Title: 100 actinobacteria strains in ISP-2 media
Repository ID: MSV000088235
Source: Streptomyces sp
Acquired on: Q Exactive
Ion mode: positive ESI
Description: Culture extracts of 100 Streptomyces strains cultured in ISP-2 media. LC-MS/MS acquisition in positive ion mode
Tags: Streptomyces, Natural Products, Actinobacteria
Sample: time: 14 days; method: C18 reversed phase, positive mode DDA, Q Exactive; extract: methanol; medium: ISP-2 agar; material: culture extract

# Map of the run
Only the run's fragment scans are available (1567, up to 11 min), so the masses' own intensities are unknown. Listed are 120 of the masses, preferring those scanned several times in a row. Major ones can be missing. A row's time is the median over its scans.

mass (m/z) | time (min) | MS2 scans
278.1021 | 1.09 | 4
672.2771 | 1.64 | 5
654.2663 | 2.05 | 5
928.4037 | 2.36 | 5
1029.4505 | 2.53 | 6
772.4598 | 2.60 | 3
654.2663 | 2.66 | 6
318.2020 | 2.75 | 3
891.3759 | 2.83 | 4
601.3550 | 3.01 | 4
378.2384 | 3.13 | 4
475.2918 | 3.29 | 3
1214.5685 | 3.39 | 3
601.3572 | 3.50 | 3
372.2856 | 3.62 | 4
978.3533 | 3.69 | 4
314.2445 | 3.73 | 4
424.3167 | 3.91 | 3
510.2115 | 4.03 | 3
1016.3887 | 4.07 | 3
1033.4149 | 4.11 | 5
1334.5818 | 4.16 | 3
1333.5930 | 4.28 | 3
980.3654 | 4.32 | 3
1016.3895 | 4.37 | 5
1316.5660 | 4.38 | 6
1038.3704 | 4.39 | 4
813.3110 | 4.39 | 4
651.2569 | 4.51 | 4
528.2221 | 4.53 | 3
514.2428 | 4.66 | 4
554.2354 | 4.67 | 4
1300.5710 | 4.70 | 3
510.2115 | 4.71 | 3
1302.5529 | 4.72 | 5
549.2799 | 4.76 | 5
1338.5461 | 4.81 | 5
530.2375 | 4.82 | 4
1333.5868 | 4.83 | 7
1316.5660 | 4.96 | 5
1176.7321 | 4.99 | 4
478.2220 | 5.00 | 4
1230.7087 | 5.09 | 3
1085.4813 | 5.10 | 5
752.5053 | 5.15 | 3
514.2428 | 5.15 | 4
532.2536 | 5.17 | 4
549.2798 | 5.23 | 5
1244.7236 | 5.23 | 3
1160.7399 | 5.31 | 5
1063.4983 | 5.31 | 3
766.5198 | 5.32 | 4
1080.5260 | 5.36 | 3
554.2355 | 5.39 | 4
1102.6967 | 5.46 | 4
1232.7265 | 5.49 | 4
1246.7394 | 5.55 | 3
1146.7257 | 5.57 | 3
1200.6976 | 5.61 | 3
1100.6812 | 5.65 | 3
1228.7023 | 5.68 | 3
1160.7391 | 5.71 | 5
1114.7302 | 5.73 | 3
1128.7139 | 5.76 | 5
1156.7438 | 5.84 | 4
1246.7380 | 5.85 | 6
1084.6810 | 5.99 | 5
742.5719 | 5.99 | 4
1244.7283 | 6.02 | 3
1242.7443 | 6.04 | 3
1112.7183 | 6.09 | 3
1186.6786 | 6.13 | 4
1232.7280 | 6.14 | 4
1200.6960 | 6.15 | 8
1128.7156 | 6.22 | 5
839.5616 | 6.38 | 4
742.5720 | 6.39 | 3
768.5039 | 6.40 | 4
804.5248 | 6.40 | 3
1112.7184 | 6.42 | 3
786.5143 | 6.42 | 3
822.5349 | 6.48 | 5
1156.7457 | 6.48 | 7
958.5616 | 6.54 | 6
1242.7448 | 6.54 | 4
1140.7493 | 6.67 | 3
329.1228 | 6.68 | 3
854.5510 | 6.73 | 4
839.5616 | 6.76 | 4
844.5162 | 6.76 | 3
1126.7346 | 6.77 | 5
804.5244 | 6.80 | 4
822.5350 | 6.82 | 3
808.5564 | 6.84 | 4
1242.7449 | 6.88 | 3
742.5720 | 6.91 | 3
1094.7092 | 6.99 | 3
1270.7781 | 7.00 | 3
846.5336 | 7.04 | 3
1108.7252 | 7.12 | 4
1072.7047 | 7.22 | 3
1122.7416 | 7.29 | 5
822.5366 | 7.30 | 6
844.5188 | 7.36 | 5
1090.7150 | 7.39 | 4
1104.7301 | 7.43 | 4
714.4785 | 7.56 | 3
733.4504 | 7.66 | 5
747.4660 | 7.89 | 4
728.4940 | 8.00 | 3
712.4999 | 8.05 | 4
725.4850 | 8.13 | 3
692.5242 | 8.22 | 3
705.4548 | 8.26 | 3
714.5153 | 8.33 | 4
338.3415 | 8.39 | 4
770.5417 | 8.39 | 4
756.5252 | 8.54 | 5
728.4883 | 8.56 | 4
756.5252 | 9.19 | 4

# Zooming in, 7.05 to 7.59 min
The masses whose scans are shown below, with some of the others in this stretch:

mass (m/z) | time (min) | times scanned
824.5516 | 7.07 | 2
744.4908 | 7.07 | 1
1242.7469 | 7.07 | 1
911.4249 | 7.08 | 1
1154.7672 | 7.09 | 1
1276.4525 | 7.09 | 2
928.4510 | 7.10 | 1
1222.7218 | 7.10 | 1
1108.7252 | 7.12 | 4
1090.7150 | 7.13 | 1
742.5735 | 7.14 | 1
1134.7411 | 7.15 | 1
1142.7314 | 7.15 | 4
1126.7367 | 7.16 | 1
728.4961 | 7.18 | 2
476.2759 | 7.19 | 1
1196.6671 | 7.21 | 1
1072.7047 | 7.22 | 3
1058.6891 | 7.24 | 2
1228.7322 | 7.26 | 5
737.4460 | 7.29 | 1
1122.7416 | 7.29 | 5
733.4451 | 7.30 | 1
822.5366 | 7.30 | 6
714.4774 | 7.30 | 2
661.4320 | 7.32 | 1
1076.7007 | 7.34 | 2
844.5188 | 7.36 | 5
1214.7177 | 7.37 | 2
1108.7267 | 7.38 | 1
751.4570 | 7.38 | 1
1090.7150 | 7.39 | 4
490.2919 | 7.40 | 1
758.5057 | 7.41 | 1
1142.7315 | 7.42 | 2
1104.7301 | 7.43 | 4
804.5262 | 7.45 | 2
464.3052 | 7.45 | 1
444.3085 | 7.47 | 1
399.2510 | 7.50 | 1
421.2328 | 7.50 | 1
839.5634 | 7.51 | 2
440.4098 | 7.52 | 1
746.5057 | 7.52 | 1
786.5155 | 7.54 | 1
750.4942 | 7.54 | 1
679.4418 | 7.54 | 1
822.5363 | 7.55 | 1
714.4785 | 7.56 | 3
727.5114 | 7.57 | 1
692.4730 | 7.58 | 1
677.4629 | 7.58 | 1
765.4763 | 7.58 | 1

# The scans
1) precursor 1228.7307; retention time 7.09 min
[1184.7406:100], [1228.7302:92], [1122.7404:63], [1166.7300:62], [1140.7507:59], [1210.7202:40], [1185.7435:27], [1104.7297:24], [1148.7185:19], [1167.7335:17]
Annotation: C62H106N3O21+; most likely C62H105N3O21 as [M+H]+. No structure assigned. (p = 0.90).
Possible structures for C62H105N3O21 [M+H]+ (probability): 19-O-malonylniphimycin, CNC(=N)NCCCC=CCCCC(C)CC(C)C1OC(=O)C(C)C(O)C=CC(C)C(O)CC(O)C(C)C(O)CCC(C)C(O)CC2(O)OC(CC(OC(=O)CC(=O)O)CC(O)CC(O)C(C)C(O)C=CC=CC1C)CC(OC(=O)CC(=O)O)C2O, p=16% | Niphimycin D, CN=C(N)NCCCC=CCCCC(C)CC(C)C1OC(=O)C(C)C(O)C=CC(C)C(O)CC(O)C(C)C(O)CCC(C)C(O)CC2(O)OC(CC(O)CC(OC(=O)CC(=O)O)CC(O)C(C)C(O)C=CC=CC1C)CC(OC(=O)CC(=O)O)C2O, p=9% | Niphimycin E, CNC(=N)NCCCC=CCCCC(C)CC(C)C1OC(=O)C(C)C(O)C=CC(C)C(O)CC(O)C(C)C(O)CCC(C)C(OC(=O)CC(=O)O)CC2(O)OC(CC(OC(=O)CC(=O)O)CC(O)CC(O)C(C)C(O)C=CC=CC1C)CC(O)C2O, p=4% | CNC(=N)NCCCC=CCCCC(C)CC(C)C1OC(=O)C(C)C(O)C=CC(C)C(O)CC(O)C(C)C(O)CCC(C)C(O)CC2(O)OC(CC(OC(=O)CC(=O)O)CC(O)CC(O)C(C)C(O)C=CC=CC1C)CC(O)C2OC(=O)CC(=O)O, p=3% | something else, p=68%
Peak assignments: m/z 1228.7302 precursor | m/z 1210.7202 C62H104N3O20+ (H2O lost) | m/z 1184.7406 C61H106N3O19+ (CO2 lost) | m/z 1166.7300 C61H104N3O18+ (CH2O3 lost) | m/z 1148.7185 C61H102N3O17+ (CH4O4 lost) | m/z 1140.7507 C60H106N3O17+ (C2O4 lost) | m/z 1122.7404 C60H104N3O16+ | m/z 1104.7297 C60H102N3O15+

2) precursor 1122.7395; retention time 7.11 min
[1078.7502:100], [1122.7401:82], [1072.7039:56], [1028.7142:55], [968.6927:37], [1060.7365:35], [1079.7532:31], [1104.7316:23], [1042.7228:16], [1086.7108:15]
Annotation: Best ion formula, uncertain: C60H104N3O16+. This ion alone may not settle the call. (p = 0.81).
Peak assignments: m/z 1122.7401 precursor | m/z 1104.7316 C60H102N3O15+ (H2O lost) | m/z 1078.7502 C59H104N3O14+ (CO2 lost) | m/z 1072.7039 C59H98N3O14+ | m/z 1028.7142 C58H98N3O12+ (C2H6O4 lost) | m/z 968.6927 C56H94N3O10+

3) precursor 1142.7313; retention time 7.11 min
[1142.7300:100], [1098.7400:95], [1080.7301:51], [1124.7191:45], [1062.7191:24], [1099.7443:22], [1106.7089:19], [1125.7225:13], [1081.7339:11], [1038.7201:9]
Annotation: Tentatively Niphimycin, CNC(=N)NCCCC=CCCCC(C)CC(C)C1OC(=O)C(C)C(O)C=CC(C)C(O)CC(O)C(C)C(O)CCC(C)C(O)CC2(O)OC(CC(OC(=O)CC(=O)O)CC(O)CC(O)C(C)C(O)C=CC=CC1C)CC(O)C2O or a related isomer (C59H103N3O18, [M+H]+). (p = 0.52).
Possible structures for C59H103N3O18 [M+H]+ (probability): Niphimycin, CNC(=N)NCCCC=CCCCC(C)CC(C)C1OC(=O)C(C)C(O)C=CC(C)C(O)CC(O)C(C)C(O)CCC(C)C(O)CC2(O)OC(CC(OC(=O)CC(=O)O)CC(O)CC(O)C(C)C(O)C=CC=CC1C)CC(O)C2O, p=25% | Scopafungin, CC(CCCC=CCCCN(C)C(=N)N)CC(C)C1OC(=O)C(C)C(O)C=CC(C)C(O)C(C)C(O)C(C)C(O)CCCC(O)CC2(O)OC(CC(OC(=O)CC(=O)O)CC(O)CC(O)C(C)C(O)C=CC=CC1C)CC(O)C2O, p=21% | niphimycin C, CN=C(N)NCCCC=CCCCC(C)CC(C)C1OC(=O)C(C)C(O)C=CC(C)C(O)CC(O)C(C)C(O)CCC(C)C(O)CC2(O)OC(CC(O)CC(OC(=O)CC(=O)O)CC(O)C(C)C(O)C=CC=CC1C)CC(O)C2O, p=11% | something else, p=43%
Peak assignments: m/z 1142.7300 precursor | m/z 1124.7191 C59H102N3O17+ (H2O lost) | m/z 1106.7089 C59H100N3O16+ (2 H2O lost) | m/z 1098.7400 C58H104N3O16+ (CO2 lost) | m/z 1080.7301 C58H102N3O15+ (CH2O3 lost) | m/z 1062.7191 C58H100N3O14+ (CH4O4 lost) | m/z 1038.7201 C56H100N3O14+

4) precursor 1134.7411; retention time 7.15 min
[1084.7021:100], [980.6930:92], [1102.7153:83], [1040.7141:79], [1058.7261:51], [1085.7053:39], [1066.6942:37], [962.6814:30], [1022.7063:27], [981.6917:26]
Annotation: Neutral losses: CH4O to 1102.7153.

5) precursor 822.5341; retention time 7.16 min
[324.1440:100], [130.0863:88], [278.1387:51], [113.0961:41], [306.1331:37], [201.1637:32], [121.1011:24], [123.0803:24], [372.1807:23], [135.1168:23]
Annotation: Best ion formula, uncertain: C45H76NO12+. (p = 0.54).
Possible structures for C45H75NO12 [M+H]+ (probability): Meridamycin, CCC1=CCC(C(C)=CC(C)C(C)O)OC(=O)C2CCCCN2C(=O)C(=O)C2(O)OC(CCC2C)CC(O)C(C)C(O)CC(O)CC(O)C(C)=CC(C)CC(C)C1O, p=15% | something else, p=85%
Peak assignments: m/z 372.1807 C21H26NO5+ | m/z 324.1440 C16H22NO6+ | m/z 306.1331 C16H20NO5+ | m/z 278.1387 C15H20NO4+ | m/z 201.1637 C15H21+ | m/z 135.1168 C10H15+ | m/z 130.0863 C6H12NO2+ | m/z 123.0803 C8H11O+ | m/z 121.1011 C9H13+ | m/z 113.0961 C7H13O+

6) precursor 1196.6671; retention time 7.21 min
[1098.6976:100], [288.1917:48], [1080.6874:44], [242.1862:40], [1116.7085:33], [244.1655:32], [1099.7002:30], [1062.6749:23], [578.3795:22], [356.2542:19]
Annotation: Neutral losses: SO3 to 1116.7085.

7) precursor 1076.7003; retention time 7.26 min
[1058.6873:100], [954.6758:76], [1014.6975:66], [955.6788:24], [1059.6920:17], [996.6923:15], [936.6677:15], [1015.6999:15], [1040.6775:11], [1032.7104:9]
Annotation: Best ion formula, uncertain: C58H98N3O15+. This ion alone may not settle the call. (p = 0.54).
Peak assignments: m/z 1058.6873 C58H96N3O14+ (H2O lost) | m/z 1040.6775 C58H94N3O13+ (2 H2O lost) | m/z 1032.7104 C57H98N3O13+ (CO2 lost) | m/z 1014.6975 C57H96N3O12+ (CH2O3 lost) | m/z 954.6758 C55H92N3O10+ | m/z 936.6677 C55H90N3O9+

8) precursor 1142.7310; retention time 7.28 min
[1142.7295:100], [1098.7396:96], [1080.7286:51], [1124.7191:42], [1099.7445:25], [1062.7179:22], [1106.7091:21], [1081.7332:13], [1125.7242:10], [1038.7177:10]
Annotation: Tentatively Niphimycin, CNC(=N)NCCCC=CCCCC(C)CC(C)C1OC(=O)C(C)C(O)C=CC(C)C(O)CC(O)C(C)C(O)CCC(C)C(O)CC2(O)OC(CC(OC(=O)CC(=O)O)CC(O)CC(O)C(C)C(O)C=CC=CC1C)CC(O)C2O or a related isomer (C59H103N3O18, [M+H]+). (p = 0.52).
Possible structures for C59H103N3O18 [M+H]+ (probability): Niphimycin, CNC(=N)NCCCC=CCCCC(C)CC(C)C1OC(=O)C(C)C(O)C=CC(C)C(O)CC(O)C(C)C(O)CCC(C)C(O)CC2(O)OC(CC(OC(=O)CC(=O)O)CC(O)CC(O)C(C)C(O)C=CC=CC1C)CC(O)C2O, p=25% | Scopafungin, CC(CCCC=CCCCN(C)C(=N)N)CC(C)C1OC(=O)C(C)C(O)C=CC(C)C(O)C(C)C(O)C(C)C(O)CCCC(O)CC2(O)OC(CC(OC(=O)CC(=O)O)CC(O)CC(O)C(C)C(O)C=CC=CC1C)CC(O)C2O, p=21% | niphimycin C, CN=C(N)NCCCC=CCCCC(C)CC(C)C1OC(=O)C(C)C(O)C=CC(C)C(O)CC(O)C(C)C(O)CCC(C)C(O)CC2(O)OC(CC(O)CC(OC(=O)CC(=O)O)CC(O)C(C)C(O)C=CC=CC1C)CC(O)C2O, p=11% | something else, p=43%
Peak assignments: m/z 1142.7295 precursor | m/z 1124.7191 C59H102N3O17+ (H2O lost) | m/z 1106.7091 C59H100N3O16+ (2 H2O lost) | m/z 1098.7396 C58H104N3O16+ (CO2 lost) | m/z 1080.7286 C58H102N3O15+ (CH2O3 lost) | m/z 1062.7179 C58H100N3O14+ (CH4O4 lost) | m/z 1038.7177 C56H100N3O14+

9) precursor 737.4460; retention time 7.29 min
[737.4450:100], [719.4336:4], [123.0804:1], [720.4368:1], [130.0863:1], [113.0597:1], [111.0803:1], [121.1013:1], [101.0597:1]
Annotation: Best ion formula, uncertain: C40H65O12+.

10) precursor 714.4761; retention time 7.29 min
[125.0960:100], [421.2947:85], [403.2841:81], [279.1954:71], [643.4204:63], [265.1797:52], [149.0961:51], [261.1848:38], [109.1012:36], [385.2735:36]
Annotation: C38H68NO11+; most likely C38H64O11 as [M+NH4]+. No structure assigned. (p = 0.99).
Peak assignments: m/z 643.4204 C38H59O8+ | m/z 421.2947 C25H41O5+ | m/z 403.2841 C25H39O4+ | m/z 385.2735 C25H37O3+ | m/z 279.1954 C17H27O3+ | m/z 265.1797 C16H25O3+ | m/z 261.1848 C17H25O2+ | m/z 149.0961 C10H13O+ | m/z 125.0960 C8H13O+ | m/z 109.1012 C8H13+

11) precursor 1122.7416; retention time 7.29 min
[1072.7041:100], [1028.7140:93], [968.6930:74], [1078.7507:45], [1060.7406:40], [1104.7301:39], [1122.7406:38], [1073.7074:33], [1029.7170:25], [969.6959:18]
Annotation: Neutral losses: H2O to 1104.7301, CO2 to 1078.7507.

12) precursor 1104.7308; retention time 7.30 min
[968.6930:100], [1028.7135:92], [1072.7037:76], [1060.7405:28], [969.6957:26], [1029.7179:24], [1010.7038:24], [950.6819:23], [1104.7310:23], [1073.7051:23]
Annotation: Neutral losses: CH4O to 1072.7037, CO2 to 1060.7405.

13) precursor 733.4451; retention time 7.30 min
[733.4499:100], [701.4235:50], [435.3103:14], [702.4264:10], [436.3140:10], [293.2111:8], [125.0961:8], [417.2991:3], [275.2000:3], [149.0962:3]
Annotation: By mass alone: 149.0962 C10H13O+, 125.0961 C8H13O+.

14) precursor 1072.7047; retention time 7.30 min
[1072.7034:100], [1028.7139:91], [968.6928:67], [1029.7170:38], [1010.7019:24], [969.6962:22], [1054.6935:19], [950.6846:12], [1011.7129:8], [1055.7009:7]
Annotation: Neutral losses: H2O to 1054.6935, CO2 to 1028.7139.

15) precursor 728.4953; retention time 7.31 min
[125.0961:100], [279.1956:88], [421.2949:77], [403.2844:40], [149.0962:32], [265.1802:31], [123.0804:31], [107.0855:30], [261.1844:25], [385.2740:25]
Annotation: By mass alone: 149.0962 C10H13O+, 125.0961 C8H13O+, 123.0804 C8H11O+, 107.0855 C8H11+.

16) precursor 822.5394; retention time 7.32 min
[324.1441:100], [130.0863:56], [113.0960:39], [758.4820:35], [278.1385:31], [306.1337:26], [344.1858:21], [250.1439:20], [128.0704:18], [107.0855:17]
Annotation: Best ion formula, uncertain: C45H76NO12+. (p = 0.54).
Possible structures for C45H75NO12 [M+H]+ (probability): Meridamycin, CCC1=CCC(C(C)=CC(C)C(C)O)OC(=O)C2CCCCN2C(=O)C(=O)C2(O)OC(CCC2C)CC(O)C(C)C(O)CC(O)CC(O)C(C)=CC(C)CC(C)C1O, p=15% | something else, p=85%
Peak assignments: m/z 758.4820 C43H68NO10+ | m/z 344.1858 C20H26NO4+ | m/z 324.1441 C16H22NO6+ | m/z 306.1337 C16H20NO5+ | m/z 278.1385 C15H20NO4+ | m/z 250.1439 C14H20NO3+ | m/z 130.0863 C6H12NO2+ | m/z 128.0704 C6H10NO2+ | m/z 113.0960 C7H13O+ | m/z 107.0855 C8H11+

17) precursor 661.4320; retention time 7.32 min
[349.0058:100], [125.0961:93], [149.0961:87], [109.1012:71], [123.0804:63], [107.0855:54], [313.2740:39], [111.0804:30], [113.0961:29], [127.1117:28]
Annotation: By mass alone: 149.0961 C10H13O+, 127.1117 C8H15O+, 125.0961 C8H13O+, 123.0804 C8H11O+, 113.0961 C7H13O+, 111.0804 C7H11O+, 109.1012 C8H13+, 107.0855 C8H11+.

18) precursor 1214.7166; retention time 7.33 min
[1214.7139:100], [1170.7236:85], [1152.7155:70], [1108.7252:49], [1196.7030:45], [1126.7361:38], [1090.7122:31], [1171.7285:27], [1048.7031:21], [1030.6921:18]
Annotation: Tentatively Malonylniphimycin, CNC(=N)NCCCC=CCCCC(C)CC(C)C1OC(=O)C(C)C(O)C=CC(C)C(O)CC(O)C(C)C(O)CCC(C)C(O)CC2(O)OC(CC(OC(=O)CC(=O)O)CC(O)CC(O)CC(O)C=CC=CC1C)CC(OC(=O)CC(=O)O)C2O or a related isomer (C61H103N3O21, [M+H]+). (p = 0.52).
Possible structures for C61H103N3O21 [M+H]+ (probability): Malonylniphimycin, CNC(=N)NCCCC=CCCCC(C)CC(C)C1OC(=O)C(C)C(O)C=CC(C)C(O)CC(O)C(C)C(O)CCC(C)C(O)CC2(O)OC(CC(OC(=O)CC(=O)O)CC(O)CC(O)CC(O)C=CC=CC1C)CC(OC(=O)CC(=O)O)C2O, p=18% | something else, p=82%
Peak assignments: m/z 1214.7139 precursor | m/z 1196.7030 C61H102N3O20+ (H2O lost) | m/z 1170.7236 C60H104N3O19+ (CO2 lost) | m/z 1152.7155 C60H102N3O18+ (CH2O3 lost) | m/z 1126.7361 C59H104N3O17+ (C2O4 lost) | m/z 1108.7252 C59H102N3O16+ | m/z 1090.7122 C59H100N3O15+ | m/z 1048.7031 C57H98N3O14+ | m/z 1030.6921 C57H96N3O13+

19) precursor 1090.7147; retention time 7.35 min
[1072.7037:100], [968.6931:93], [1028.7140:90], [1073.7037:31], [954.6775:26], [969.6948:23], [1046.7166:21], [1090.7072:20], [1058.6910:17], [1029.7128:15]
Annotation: Neutral losses: H2O to 1072.7037, CH4O to 1058.6910.

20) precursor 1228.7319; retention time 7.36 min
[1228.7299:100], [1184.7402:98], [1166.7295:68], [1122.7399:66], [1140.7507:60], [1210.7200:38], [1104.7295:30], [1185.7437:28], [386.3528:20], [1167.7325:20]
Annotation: C62H106N3O21+; most likely C62H105N3O21 as [M+H]+. No structure assigned. (p = 0.90). Likely class: Carboxylic acids and derivatives.
Possible structures for C62H105N3O21 [M+H]+ (probability): 19-O-malonylniphimycin, CNC(=N)NCCCC=CCCCC(C)CC(C)C1OC(=O)C(C)C(O)C=CC(C)C(O)CC(O)C(C)C(O)CCC(C)C(O)CC2(O)OC(CC(OC(=O)CC(=O)O)CC(O)CC(O)C(C)C(O)C=CC=CC1C)CC(OC(=O)CC(=O)O)C2O, p=16% | Niphimycin D, CN=C(N)NCCCC=CCCCC(C)CC(C)C1OC(=O)C(C)C(O)C=CC(C)C(O)CC(O)C(C)C(O)CCC(C)C(O)CC2(O)OC(CC(O)CC(OC(=O)CC(=O)O)CC(O)C(C)C(O)C=CC=CC1C)CC(OC(=O)CC(=O)O)C2O, p=9% | Niphimycin E, CNC(=N)NCCCC=CCCCC(C)CC(C)C1OC(=O)C(C)C(O)C=CC(C)C(O)CC(O)C(C)C(O)CCC(C)C(OC(=O)CC(=O)O)CC2(O)OC(CC(OC(=O)CC(=O)O)CC(O)CC(O)C(C)C(O)C=CC=CC1C)CC(O)C2O, p=4% | CNC(=N)NCCCC=CCCCC(C)CC(C)C1OC(=O)C(C)C(O)C=CC(C)C(O)CC(O)C(C)C(O)CCC(C)C(O)CC2(O)OC(CC(OC(=O)CC(=O)O)CC(O)CC(O)C(C)C(O)C=CC=CC1C)CC(O)C2OC(=O)CC(=O)O, p=3% | something else, p=68%
Peak assignments: m/z 1228.7299 precursor | m/z 1210.7200 C62H104N3O20+ (H2O lost) | m/z 1184.7402 C61H106N3O19+ (CO2 lost) | m/z 1166.7295 C61H104N3O18+ (CH2O3 lost) | m/z 1140.7507 C60H106N3O17+ (C2O4 lost) | m/z 1122.7399 C60H104N3O16+ | m/z 1104.7295 C60H102N3O15+ | m/z 386.3528 C25H44N3+

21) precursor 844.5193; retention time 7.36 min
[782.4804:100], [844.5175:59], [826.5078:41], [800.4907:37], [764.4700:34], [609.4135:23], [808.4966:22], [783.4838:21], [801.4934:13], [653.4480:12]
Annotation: Best ion formula, uncertain: C45H75NNaO12+. (p = 0.54).
Peak assignments: m/z 844.5175 precursor | m/z 826.5078 C45H73NNaO11+ (H2O lost) | m/z 800.4907 C43H71NNaO11+ (C2H4O lost) | m/z 782.4804 C43H69NNaO10+ (C2H6O2 lost) | m/z 653.4480 C33H65O12+

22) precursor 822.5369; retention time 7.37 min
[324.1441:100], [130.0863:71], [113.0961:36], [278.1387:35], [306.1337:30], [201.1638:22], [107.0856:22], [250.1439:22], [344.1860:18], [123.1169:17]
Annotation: Best ion formula, uncertain: C45H76NO12+. (p = 0.54).
Possible structures for C45H75NO12 [M+H]+ (probability): Meridamycin, CCC1=CCC(C(C)=CC(C)C(C)O)OC(=O)C2CCCCN2C(=O)C(=O)C2(O)OC(CCC2C)CC(O)C(C)C(O)CC(O)CC(O)C(C)=CC(C)CC(C)C1O, p=15% | something else, p=85%
Peak assignments: m/z 344.1860 C20H26NO4+ | m/z 324.1441 C16H22NO6+ | m/z 306.1337 C16H20NO5+ | m/z 278.1387 C15H20NO4+ | m/z 250.1439 C14H20NO3+ | m/z 201.1638 C15H21+ | m/z 130.0863 C6H12NO2+ | m/z 123.1169 C9H15+ | m/z 113.0961 C7H13O+ | m/z 107.0856 C8H11+

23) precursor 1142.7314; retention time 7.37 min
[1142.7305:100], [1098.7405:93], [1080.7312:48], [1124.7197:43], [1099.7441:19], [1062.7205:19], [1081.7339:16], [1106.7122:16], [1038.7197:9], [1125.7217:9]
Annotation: Tentatively Niphimycin, CNC(=N)NCCCC=CCCCC(C)CC(C)C1OC(=O)C(C)C(O)C=CC(C)C(O)CC(O)C(C)C(O)CCC(C)C(O)CC2(O)OC(CC(OC(=O)CC(=O)O)CC(O)CC(O)C(C)C(O)C=CC=CC1C)CC(O)C2O or a related isomer (C59H103N3O18, [M+H]+). (p = 0.52).
Possible structures for C59H103N3O18 [M+H]+ (probability): Niphimycin, CNC(=N)NCCCC=CCCCC(C)CC(C)C1OC(=O)C(C)C(O)C=CC(C)C(O)CC(O)C(C)C(O)CCC(C)C(O)CC2(O)OC(CC(OC(=O)CC(=O)O)CC(O)CC(O)C(C)C(O)C=CC=CC1C)CC(O)C2O, p=25% | Scopafungin, CC(CCCC=CCCCN(C)C(=N)N)CC(C)C1OC(=O)C(C)C(O)C=CC(C)C(O)C(C)C(O)C(C)C(O)CCCC(O)CC2(O)OC(CC(OC(=O)CC(=O)O)CC(O)CC(O)C(C)C(O)C=CC=CC1C)CC(O)C2O, p=21% | niphimycin C, CN=C(N)NCCCC=CCCCC(C)CC(C)C1OC(=O)C(C)C(O)C=CC(C)C(O)CC(O)C(C)C(O)CCC(C)C(O)CC2(O)OC(CC(O)CC(OC(=O)CC(=O)O)CC(O)C(C)C(O)C=CC=CC1C)CC(O)C2O, p=11% | something else, p=43%
Peak assignments: m/z 1142.7305 precursor | m/z 1124.7197 C59H102N3O17+ (H2O lost) | m/z 1106.7122 C59H100N3O16+ (2 H2O lost) | m/z 1098.7405 C58H104N3O16+ (CO2 lost) | m/z 1080.7312 C58H102N3O15+ (CH2O3 lost) | m/z 1062.7205 C58H100N3O14+ (CH4O4 lost) | m/z 1038.7197 C56H100N3O14+

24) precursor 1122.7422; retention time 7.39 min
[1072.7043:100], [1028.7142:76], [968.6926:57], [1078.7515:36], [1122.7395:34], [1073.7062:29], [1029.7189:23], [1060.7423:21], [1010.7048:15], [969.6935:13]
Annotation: Neutral losses: CO2 to 1078.7515.

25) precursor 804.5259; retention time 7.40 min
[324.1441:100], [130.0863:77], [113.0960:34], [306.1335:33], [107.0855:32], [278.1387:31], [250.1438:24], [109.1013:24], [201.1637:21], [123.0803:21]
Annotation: Best ion formula, uncertain: C45H74NO11+. (p = 0.59).
Peak assignments: m/z 324.1441 C16H22NO6+ | m/z 306.1335 C16H20NO5+ | m/z 278.1387 C15H20NO4+ | m/z 250.1438 C14H20NO3+ | m/z 201.1637 C15H21+ | m/z 130.0863 C6H12NO2+ | m/z 123.0803 C8H11O+ | m/z 113.0960 C7H13O+ | m/z 109.1013 C8H13+ | m/z 107.0855 C8H11+

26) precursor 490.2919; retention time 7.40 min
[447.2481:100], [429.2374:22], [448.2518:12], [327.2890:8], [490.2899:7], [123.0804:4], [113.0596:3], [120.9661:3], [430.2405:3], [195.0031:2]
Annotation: A weak lead: LPE 17:0, C22H46NO7P, [M+Na]+. (p = 0.94).
Peak assignments: m/z 490.2899 precursor | m/z 447.2481 C20H41NaO7P+ (C2H5N lost) | m/z 429.2374 C20H39NaO6P+ (C2H7NO lost) | m/z 327.2890 C20H39O3+

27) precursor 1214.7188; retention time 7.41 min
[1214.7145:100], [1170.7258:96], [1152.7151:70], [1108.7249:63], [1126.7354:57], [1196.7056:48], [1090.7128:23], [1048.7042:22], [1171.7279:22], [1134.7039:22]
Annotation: Tentatively Malonylniphimycin, CNC(=N)NCCCC=CCCCC(C)CC(C)C1OC(=O)C(C)C(O)C=CC(C)C(O)CC(O)C(C)C(O)CCC(C)C(O)CC2(O)OC(CC(OC(=O)CC(=O)O)CC(O)CC(O)CC(O)C=CC=CC1C)CC(OC(=O)CC(=O)O)C2O or a related isomer (C61H103N3O21, [M+H]+). (p = 0.52).
Possible structures for C61H103N3O21 [M+H]+ (probability): Malonylniphimycin, CNC(=N)NCCCC=CCCCC(C)CC(C)C1OC(=O)C(C)C(O)C=CC(C)C(O)CC(O)C(C)C(O)CCC(C)C(O)CC2(O)OC(CC(OC(=O)CC(=O)O)CC(O)CC(O)CC(O)C=CC=CC1C)CC(OC(=O)CC(=O)O)C2O, p=18% | something else, p=82%
Peak assignments: m/z 1214.7145 precursor | m/z 1196.7056 C61H102N3O20+ (H2O lost) | m/z 1170.7258 C60H104N3O19+ (CO2 lost) | m/z 1152.7151 C60H102N3O18+ (CH2O3 lost) | m/z 1134.7039 C60H100N3O17+ (CH4O4 lost) | m/z 1126.7354 C59H104N3O17+ (C2O4 lost) | m/z 1108.7249 C59H102N3O16+ | m/z 1090.7128 C59H100N3O15+ | m/z 1048.7042 C57H98N3O14+

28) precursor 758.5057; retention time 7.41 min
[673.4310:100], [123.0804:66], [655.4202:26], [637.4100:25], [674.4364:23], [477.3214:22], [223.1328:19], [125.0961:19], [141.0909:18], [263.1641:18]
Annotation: By mass alone: 141.0909 C8H13O2+, 125.0961 C8H13O+, 123.0804 C8H11O+.

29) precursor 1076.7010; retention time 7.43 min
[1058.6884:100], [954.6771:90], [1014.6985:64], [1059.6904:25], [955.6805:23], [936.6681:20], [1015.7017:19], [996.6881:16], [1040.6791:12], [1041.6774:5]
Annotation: Neutral losses: H2O to 1058.6884, 2 H2O to 1040.6791.

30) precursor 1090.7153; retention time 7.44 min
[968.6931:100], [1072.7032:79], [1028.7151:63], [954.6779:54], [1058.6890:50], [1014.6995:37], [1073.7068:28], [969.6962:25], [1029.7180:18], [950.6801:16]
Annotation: Neutral losses: H2O to 1072.7032, CH4O to 1058.6890.

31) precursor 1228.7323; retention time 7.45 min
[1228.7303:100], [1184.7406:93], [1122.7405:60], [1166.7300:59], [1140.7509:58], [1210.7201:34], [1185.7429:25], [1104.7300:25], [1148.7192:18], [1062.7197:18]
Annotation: C62H106N3O21+; most likely C62H105N3O21 as [M+H]+. No structure assigned. (p = 0.90). Likely class: Carboxylic acids and derivatives.
Possible structures for C62H105N3O21 [M+H]+ (probability): 19-O-malonylniphimycin, CNC(=N)NCCCC=CCCCC(C)CC(C)C1OC(=O)C(C)C(O)C=CC(C)C(O)CC(O)C(C)C(O)CCC(C)C(O)CC2(O)OC(CC(OC(=O)CC(=O)O)CC(O)CC(O)C(C)C(O)C=CC=CC1C)CC(OC(=O)CC(=O)O)C2O, p=16% | Niphimycin D, CN=C(N)NCCCC=CCCCC(C)CC(C)C1OC(=O)C(C)C(O)C=CC(C)C(O)CC(O)C(C)C(O)CCC(C)C(O)CC2(O)OC(CC(O)CC(OC(=O)CC(=O)O)CC(O)C(C)C(O)C=CC=CC1C)CC(OC(=O)CC(=O)O)C2O, p=9% | Niphimycin E, CNC(=N)NCCCC=CCCCC(C)CC(C)C1OC(=O)C(C)C(O)C=CC(C)C(O)CC(O)C(C)C(O)CCC(C)C(OC(=O)CC(=O)O)CC2(O)OC(CC(OC(=O)CC(=O)O)CC(O)CC(O)C(C)C(O)C=CC=CC1C)CC(O)C2O, p=4% | CNC(=N)NCCCC=CCCCC(C)CC(C)C1OC(=O)C(C)C(O)C=CC(C)C(O)CC(O)C(C)C(O)CCC(C)C(O)CC2(O)OC(CC(OC(=O)CC(=O)O)CC(O)CC(O)C(C)C(O)C=CC=CC1C)CC(O)C2OC(=O)CC(=O)O, p=3% | something else, p=68%
Peak assignments: m/z 1228.7303 precursor | m/z 1210.7201 C62H104N3O20+ (H2O lost) | m/z 1184.7406 C61H106N3O19+ (CO2 lost) | m/z 1166.7300 C61H104N3O18+ (CH2O3 lost) | m/z 1148.7192 C61H102N3O17+ (CH4O4 lost) | m/z 1140.7509 C60H106N3O17+ (C2O4 lost) | m/z 1122.7405 C60H104N3O16+ | m/z 1104.7300 C60H102N3O15+ | m/z 1062.7197 C58H100N3O14+

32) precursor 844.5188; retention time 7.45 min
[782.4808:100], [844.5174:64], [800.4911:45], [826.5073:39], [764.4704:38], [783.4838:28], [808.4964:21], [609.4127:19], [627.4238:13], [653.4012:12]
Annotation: Best ion formula, uncertain: C45H75NNaO12+. (p = 0.54).
Peak assignments: m/z 844.5174 precursor | m/z 826.5073 C45H73NNaO11+ (H2O lost) | m/z 800.4911 C43H71NNaO11+ (C2H4O lost) | m/z 653.4012 C37H58NaO8+

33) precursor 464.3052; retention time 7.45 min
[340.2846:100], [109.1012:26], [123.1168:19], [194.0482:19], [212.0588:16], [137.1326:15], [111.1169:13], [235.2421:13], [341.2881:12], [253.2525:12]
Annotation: By mass alone: 137.1326 C10H17+, 123.1168 C9H15+, 111.1169 C8H15+, 109.1012 C8H13+.

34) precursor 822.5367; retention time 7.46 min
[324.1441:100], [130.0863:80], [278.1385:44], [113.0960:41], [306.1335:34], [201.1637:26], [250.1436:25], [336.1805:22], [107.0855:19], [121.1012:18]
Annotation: Best ion formula, uncertain: C45H76NO12+. (p = 0.54).
Possible structures for C45H75NO12 [M+H]+ (probability): Meridamycin, CCC1=CCC(C(C)=CC(C)C(C)O)OC(=O)C2CCCCN2C(=O)C(=O)C2(O)OC(CCC2C)CC(O)C(C)C(O)CC(O)CC(O)C(C)=CC(C)CC(C)C1O, p=16% | something else, p=84%
Peak assignments: m/z 336.1805 C18H26NO5+ | m/z 324.1441 C16H22NO6+ | m/z 306.1335 C16H20NO5+ | m/z 278.1385 C15H20NO4+ | m/z 250.1436 C14H20NO3+ | m/z 201.1637 C15H21+ | m/z 130.0863 C6H12NO2+ | m/z 121.1012 C9H13+ | m/z 113.0960 C7H13O+ | m/z 107.0855 C8H11+

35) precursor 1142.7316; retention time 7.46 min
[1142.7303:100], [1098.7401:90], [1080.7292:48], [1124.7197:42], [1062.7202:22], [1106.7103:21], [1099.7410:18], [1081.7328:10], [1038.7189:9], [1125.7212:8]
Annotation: Tentatively Niphimycin, CNC(=N)NCCCC=CCCCC(C)CC(C)C1OC(=O)C(C)C(O)C=CC(C)C(O)CC(O)C(C)C(O)CCC(C)C(O)CC2(O)OC(CC(OC(=O)CC(=O)O)CC(O)CC(O)C(C)C(O)C=CC=CC1C)CC(O)C2O or a related isomer (C59H103N3O18, [M+H]+). (p = 0.52).
Possible structures for C59H103N3O18 [M+H]+ (probability): Niphimycin, CNC(=N)NCCCC=CCCCC(C)CC(C)C1OC(=O)C(C)C(O)C=CC(C)C(O)CC(O)C(C)C(O)CCC(C)C(O)CC2(O)OC(CC(OC(=O)CC(=O)O)CC(O)CC(O)C(C)C(O)C=CC=CC1C)CC(O)C2O, p=25% | Scopafungin, CC(CCCC=CCCCN(C)C(=N)N)CC(C)C1OC(=O)C(C)C(O)C=CC(C)C(O)C(C)C(O)C(C)C(O)CCCC(O)CC2(O)OC(CC(OC(=O)CC(=O)O)CC(O)CC(O)C(C)C(O)C=CC=CC1C)CC(O)C2O, p=21% | niphimycin C, CN=C(N)NCCCC=CCCCC(C)CC(C)C1OC(=O)C(C)C(O)C=CC(C)C(O)CC(O)C(C)C(O)CCC(C)C(O)CC2(O)OC(CC(O)CC(OC(=O)CC(=O)O)CC(O)C(C)C(O)C=CC=CC1C)CC(O)C2O, p=11% | something else, p=43%
Peak assignments: m/z 1142.7303 precursor | m/z 1124.7197 C59H102N3O17+ (H2O lost) | m/z 1106.7103 C59H100N3O16+ (2 H2O lost) | m/z 1098.7401 C58H104N3O16+ (CO2 lost) | m/z 1080.7292 C58H102N3O15+ (CH2O3 lost) | m/z 1062.7202 C58H100N3O14+ (CH4O4 lost) | m/z 1038.7189 C56H100N3O14+

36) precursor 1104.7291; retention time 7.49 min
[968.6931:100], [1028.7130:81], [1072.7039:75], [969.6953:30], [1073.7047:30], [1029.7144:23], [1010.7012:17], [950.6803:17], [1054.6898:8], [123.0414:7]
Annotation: Neutral losses: CH4O to 1072.7039.

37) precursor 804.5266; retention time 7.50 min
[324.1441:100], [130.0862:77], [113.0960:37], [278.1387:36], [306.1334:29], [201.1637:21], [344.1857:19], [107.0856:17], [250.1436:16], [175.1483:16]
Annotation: Best ion formula, uncertain: C45H74NO11+. (p = 0.59).
Peak assignments: m/z 344.1857 C20H26NO4+ | m/z 324.1441 C16H22NO6+ | m/z 306.1334 C16H20NO5+ | m/z 278.1387 C15H20NO4+ | m/z 250.1436 C14H20NO3+ | m/z 201.1637 C15H21+ | m/z 175.1483 C13H19+ | m/z 130.0862 C6H12NO2+ | m/z 113.0960 C7H13O+ | m/z 107.0856 C8H11+

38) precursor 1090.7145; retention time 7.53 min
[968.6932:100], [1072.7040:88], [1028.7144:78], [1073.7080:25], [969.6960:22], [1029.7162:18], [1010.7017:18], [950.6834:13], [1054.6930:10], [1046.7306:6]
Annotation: Neutral losses: H2O to 1072.7040, 2 H2O to 1054.6930.

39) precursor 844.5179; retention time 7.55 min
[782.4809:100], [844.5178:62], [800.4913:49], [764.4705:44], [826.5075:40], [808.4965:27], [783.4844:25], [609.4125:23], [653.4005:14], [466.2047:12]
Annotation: Best ion formula, uncertain: C45H75NNaO12+. (p = 0.54).
Peak assignments: m/z 844.5178 precursor | m/z 826.5075 C45H73NNaO11+ (H2O lost) | m/z 653.4005 C37H58NaO8+ | m/z 609.4125 C36H58NaO6+ | m/z 466.2047 C21H33NNaO9+

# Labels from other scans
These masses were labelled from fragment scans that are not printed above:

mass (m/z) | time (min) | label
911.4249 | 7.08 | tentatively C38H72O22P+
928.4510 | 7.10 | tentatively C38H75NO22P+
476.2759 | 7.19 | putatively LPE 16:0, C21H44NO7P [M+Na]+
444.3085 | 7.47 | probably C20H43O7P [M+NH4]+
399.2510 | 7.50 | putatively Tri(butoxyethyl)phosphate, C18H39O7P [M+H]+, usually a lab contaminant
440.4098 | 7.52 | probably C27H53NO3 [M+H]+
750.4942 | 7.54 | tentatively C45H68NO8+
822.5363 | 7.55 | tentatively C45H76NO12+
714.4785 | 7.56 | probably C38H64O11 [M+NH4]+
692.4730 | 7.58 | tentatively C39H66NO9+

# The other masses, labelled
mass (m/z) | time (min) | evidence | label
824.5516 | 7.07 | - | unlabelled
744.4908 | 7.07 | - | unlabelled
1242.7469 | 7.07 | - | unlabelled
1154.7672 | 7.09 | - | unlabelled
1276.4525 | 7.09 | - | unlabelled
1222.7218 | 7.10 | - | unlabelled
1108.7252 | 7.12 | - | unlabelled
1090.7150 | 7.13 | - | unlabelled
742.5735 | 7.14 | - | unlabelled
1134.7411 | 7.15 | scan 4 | unlabelled
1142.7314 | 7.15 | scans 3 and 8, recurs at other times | tentatively Niphimycin or an isomer, C59H103N3O18 [M+H]+ (perhaps background, or a peak's tail)
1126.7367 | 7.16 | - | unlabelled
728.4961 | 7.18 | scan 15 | unlabelled
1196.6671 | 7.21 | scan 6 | unlabelled
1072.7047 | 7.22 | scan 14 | unlabelled
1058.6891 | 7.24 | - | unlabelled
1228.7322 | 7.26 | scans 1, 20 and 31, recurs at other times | probably C62H105N3O21 [M+H]+ (perhaps background, or a peak's tail)
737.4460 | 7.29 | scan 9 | tentatively C40H65O12+
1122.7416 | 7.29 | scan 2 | tentatively C60H104N3O16+
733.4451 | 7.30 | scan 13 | unlabelled
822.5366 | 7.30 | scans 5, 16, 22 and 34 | tentatively C45H76NO12+
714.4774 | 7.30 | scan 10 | probably C38H64O11 [M+NH4]+
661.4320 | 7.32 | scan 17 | unlabelled
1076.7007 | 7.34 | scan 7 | tentatively C58H98N3O15+
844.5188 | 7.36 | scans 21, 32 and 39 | tentatively C45H75NNaO12+
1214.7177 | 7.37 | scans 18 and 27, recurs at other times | tentatively Malonylniphimycin or an isomer, C61H103N3O21 [M+H]+ (perhaps background, or a peak's tail)
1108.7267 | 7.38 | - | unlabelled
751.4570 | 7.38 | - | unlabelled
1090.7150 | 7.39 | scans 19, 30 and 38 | unlabelled
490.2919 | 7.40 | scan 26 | tentatively LPE 17:0, C22H46NO7P [M+Na]+
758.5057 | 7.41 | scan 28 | unlabelled
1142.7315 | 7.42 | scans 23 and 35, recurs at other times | tentatively Niphimycin or an isomer, C59H103N3O18 [M+H]+ (perhaps background, or a peak's tail)
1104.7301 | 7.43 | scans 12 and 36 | unlabelled
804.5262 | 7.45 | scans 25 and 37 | tentatively C45H74NO11+
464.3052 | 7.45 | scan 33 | unlabelled
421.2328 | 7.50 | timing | probably [M+Na]+ of the molecule that gives 399.2510 (putatively Tri(butoxyethyl)phosphate), usually a lab contaminant
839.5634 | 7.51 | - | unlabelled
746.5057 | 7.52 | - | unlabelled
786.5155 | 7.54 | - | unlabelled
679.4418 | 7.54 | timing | probably [M+H-H2O]+ of the molecule that gives 714.4785 (C38H64O11)
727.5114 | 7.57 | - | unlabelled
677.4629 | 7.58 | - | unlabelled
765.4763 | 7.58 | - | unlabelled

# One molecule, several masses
- At 7.50 min, 2 masses probably come from one molecule, putatively Tri(butoxyethyl)phosphate (C18H39O7P), usually a lab contaminant: 399.2510 [M+H]+ and 421.2328 [M+Na]+.
- At 7.56 min, 2 masses probably come from one molecule, C38H64O11: 714.4785 [M+NH4]+ and 679.4418 [M+H-H2O]+.